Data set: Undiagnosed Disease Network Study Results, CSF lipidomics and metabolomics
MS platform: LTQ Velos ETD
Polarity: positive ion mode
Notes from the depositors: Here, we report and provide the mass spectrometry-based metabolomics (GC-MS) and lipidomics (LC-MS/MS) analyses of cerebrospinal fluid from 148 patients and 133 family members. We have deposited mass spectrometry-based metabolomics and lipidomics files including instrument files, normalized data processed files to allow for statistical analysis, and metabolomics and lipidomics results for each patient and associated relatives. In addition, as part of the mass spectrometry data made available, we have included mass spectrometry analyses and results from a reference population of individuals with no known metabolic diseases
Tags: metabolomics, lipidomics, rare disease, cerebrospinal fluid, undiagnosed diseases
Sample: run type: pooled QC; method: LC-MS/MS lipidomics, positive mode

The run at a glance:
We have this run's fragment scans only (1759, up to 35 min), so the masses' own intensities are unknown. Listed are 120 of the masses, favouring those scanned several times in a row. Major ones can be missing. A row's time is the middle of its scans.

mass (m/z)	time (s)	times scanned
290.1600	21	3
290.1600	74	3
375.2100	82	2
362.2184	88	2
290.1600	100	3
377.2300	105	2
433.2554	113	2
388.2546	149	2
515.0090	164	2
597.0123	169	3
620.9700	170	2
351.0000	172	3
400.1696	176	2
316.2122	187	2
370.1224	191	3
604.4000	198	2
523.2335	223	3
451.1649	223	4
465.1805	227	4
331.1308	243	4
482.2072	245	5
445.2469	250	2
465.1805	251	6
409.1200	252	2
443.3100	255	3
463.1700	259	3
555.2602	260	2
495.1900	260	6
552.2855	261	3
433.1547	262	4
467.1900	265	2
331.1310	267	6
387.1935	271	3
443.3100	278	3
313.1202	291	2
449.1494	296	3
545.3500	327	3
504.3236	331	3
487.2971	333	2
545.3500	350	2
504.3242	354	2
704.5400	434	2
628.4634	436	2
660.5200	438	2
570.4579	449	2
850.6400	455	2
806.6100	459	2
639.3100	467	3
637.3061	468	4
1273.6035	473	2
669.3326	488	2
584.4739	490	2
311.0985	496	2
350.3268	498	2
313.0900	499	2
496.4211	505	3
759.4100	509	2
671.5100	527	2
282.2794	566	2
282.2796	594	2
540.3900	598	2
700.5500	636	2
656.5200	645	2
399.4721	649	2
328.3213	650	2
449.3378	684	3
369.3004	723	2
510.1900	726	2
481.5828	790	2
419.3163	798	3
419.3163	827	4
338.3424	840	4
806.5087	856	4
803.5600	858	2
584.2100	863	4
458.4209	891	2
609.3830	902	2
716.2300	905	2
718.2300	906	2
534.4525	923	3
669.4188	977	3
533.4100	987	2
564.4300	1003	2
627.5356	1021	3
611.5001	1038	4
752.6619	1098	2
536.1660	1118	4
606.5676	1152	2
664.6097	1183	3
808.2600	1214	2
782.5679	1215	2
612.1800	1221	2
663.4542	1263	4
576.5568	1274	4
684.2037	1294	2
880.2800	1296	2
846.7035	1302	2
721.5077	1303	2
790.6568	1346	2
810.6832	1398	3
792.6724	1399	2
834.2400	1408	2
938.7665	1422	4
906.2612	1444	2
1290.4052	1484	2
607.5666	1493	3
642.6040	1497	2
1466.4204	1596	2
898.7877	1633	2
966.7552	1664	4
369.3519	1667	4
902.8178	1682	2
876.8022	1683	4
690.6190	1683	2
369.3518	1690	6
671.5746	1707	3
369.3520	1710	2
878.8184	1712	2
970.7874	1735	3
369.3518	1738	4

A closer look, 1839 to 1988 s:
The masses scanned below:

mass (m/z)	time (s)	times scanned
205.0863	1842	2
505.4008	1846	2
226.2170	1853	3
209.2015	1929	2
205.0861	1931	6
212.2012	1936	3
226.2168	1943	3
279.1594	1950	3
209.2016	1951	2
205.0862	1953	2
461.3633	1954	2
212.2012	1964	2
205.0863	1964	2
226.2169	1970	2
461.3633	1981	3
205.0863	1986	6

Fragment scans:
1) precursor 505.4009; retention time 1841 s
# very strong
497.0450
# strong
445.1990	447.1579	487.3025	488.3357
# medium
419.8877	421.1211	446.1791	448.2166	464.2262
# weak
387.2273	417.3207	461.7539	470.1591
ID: Tentative composition C30H53N2O4+. This scan alone may not settle the call. Much of the strong signal is not assigned to this ion.

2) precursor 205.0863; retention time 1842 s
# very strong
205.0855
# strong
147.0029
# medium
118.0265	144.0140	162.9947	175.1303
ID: Tentative composition C12H13O3+.

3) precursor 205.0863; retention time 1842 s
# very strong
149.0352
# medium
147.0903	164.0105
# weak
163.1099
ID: Tentative composition C12H13O3+. This scan alone may not settle the call. Much of the strong signal is not assigned to this ion.

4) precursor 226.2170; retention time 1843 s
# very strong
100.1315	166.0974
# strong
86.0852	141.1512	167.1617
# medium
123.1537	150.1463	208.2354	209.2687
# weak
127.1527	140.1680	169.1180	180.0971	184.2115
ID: Tentative composition C14H28NO+. This scan alone may not settle the call. Much of the strong signal is not assigned to this ion.

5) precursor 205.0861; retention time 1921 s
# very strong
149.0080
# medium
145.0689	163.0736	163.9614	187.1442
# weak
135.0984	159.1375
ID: Tentative composition C12H13O3+. This scan alone may not settle the call. Much of the strong signal is not assigned to this ion.

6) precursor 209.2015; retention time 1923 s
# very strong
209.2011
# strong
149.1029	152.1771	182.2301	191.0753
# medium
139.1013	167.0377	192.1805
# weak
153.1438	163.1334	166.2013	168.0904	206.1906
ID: Tentative composition C13H25N2+. This scan alone may not settle the call.

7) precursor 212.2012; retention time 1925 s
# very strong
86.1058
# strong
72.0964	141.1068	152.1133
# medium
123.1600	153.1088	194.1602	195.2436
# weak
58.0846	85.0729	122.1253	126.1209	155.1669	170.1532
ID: Tentative composition C13H26NO+. This scan alone may not settle the call. Much of the strong signal is not assigned to this ion.

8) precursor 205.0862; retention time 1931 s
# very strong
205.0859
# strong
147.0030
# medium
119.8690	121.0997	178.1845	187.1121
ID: Tentative composition C12H13O3+. This scan alone may not settle the call.

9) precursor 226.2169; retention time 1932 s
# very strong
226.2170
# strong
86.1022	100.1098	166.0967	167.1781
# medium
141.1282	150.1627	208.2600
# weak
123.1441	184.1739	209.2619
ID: Tentative composition C14H28NO+. This scan alone may not settle the call.

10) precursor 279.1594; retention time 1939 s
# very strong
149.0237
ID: Likely formula C16H22O4 ([M+H]+, ion C16H23O4+). Estimated probability 0.89. Class: Benzene and substituted derivatives. This scan alone may not settle the call.
Assigned peaks: 149.0237 = C8H5O3+

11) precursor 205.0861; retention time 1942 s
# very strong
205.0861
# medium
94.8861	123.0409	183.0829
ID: Tentative composition C12H13O3+. This scan alone may not settle the call.

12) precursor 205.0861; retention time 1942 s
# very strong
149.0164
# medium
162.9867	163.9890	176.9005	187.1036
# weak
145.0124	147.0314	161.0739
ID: Tentative composition C12H13O3+. This scan alone may not settle the call. Much of the strong signal is not assigned to this ion.

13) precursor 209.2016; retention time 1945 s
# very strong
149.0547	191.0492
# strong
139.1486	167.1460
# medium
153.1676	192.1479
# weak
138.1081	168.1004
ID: Tentative composition C13H25N2+. This scan alone may not settle the call.

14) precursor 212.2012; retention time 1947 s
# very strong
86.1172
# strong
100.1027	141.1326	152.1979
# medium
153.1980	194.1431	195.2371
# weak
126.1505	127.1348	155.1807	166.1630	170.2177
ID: Tentative composition C13H26NO+. This scan alone may not settle the call. Much of the strong signal is not assigned to this ion.

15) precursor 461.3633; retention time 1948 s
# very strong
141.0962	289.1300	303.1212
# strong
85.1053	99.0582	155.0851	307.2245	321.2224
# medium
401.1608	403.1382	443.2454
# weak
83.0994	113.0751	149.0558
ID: Tentative composition C29H49O4+. This scan alone may not settle the call. Much of the strong signal is not assigned to this ion.

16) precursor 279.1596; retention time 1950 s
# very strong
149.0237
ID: Likely formula C16H22O4 ([M+H]+, ion C16H23O4+). Estimated probability 0.85. Class: Benzene and substituted derivatives.
Assigned peaks: 149.0237 = C8H5O3+

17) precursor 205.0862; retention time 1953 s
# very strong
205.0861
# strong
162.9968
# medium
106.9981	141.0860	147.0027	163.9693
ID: Tentative composition C12H13O3+.

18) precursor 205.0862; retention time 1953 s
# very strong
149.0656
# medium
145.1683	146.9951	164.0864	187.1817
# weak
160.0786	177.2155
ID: Tentative composition C12H13O3+. This scan alone may not settle the call. Much of the strong signal is not assigned to this ion.

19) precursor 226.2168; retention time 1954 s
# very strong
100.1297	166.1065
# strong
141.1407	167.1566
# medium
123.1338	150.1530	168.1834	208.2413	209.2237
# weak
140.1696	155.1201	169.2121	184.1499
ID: Tentative composition C14H28NO+. This scan alone may not settle the call. Much of the strong signal is not assigned to this ion.

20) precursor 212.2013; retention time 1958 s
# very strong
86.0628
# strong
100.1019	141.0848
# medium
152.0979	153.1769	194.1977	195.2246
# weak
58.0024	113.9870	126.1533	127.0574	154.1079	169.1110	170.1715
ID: Tentative composition C13H26NO+. Much of the strong signal is not assigned to this ion.

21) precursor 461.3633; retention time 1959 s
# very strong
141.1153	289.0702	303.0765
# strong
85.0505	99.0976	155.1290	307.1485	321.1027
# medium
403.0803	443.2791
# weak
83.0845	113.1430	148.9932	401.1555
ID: Tentative composition C29H49O4+. This scan alone may not settle the call. Much of the strong signal is not assigned to this ion.

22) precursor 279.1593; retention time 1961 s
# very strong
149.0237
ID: Likely formula C16H22O4 ([M+H]+, ion C16H23O4+). Estimated probability 0.96. Class: Benzene and substituted derivatives.
Assigned peaks: 149.0237 = C8H5O3+

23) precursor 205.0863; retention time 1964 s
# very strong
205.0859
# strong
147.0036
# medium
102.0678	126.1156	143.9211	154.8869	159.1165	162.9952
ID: Tentative composition C12H13O3+. This scan alone may not settle the call.

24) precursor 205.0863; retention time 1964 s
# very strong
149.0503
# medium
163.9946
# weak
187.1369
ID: Tentative composition C12H13O3+. This scan alone may not settle the call. Much of the strong signal is not assigned to this ion.

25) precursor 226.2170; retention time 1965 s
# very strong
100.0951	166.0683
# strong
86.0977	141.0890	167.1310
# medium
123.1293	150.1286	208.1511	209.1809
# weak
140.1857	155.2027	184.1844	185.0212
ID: Tentative composition C14H28NO+. This scan alone may not settle the call.

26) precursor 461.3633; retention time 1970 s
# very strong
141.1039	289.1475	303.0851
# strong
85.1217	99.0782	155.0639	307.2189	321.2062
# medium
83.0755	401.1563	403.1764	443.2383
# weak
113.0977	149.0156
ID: Tentative composition C29H49O4+. This scan alone may not settle the call. Much of the strong signal is not assigned to this ion.

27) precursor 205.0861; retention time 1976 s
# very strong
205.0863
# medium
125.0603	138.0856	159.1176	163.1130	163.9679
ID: Tentative composition C12H13O3+. This scan alone may not settle the call.

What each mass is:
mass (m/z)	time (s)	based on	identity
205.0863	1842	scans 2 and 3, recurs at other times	tentatively C12H13O3+ (perhaps background, or a peak's tail)
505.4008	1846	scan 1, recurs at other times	tentatively C30H53N2O4+ (the spectrum may be mixed) (perhaps background, or a peak's tail)
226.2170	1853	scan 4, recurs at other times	tentatively C14H28NO+ (the spectrum may be mixed) (perhaps background, or a peak's tail)
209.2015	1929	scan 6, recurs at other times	tentatively C13H25N2+ (perhaps background, or a peak's tail)
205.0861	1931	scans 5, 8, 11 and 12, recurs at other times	tentatively C12H13O3+ (the spectrum may be mixed) (perhaps background, or a peak's tail)
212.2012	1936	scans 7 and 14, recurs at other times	tentatively C13H26NO+ (the spectrum may be mixed) (perhaps background, or a peak's tail)
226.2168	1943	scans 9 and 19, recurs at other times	tentatively C14H28NO+ (perhaps background, or a peak's tail)
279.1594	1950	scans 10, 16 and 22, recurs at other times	probably C16H22O4 [M+H]+ (perhaps background, or a peak's tail)
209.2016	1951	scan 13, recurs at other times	tentatively C13H25N2+ (perhaps background, or a peak's tail)
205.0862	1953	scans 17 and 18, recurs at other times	tentatively C12H13O3+ (perhaps background, or a peak's tail)
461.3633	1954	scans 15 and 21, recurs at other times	tentatively C29H49O4+ (the spectrum may be mixed) (perhaps background, or a peak's tail)
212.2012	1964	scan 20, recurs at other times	tentatively C13H26NO+ (the spectrum may be mixed) (perhaps background, or a peak's tail)
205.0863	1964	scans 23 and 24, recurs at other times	tentatively C12H13O3+ (perhaps background, or a peak's tail)
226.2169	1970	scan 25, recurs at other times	tentatively C14H28NO+ (perhaps background, or a peak's tail)
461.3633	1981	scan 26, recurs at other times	tentatively C29H49O4+ (the spectrum may be mixed) (perhaps background, or a peak's tail)
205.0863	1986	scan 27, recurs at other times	tentatively C12H13O3+ (perhaps background, or a peak's tail)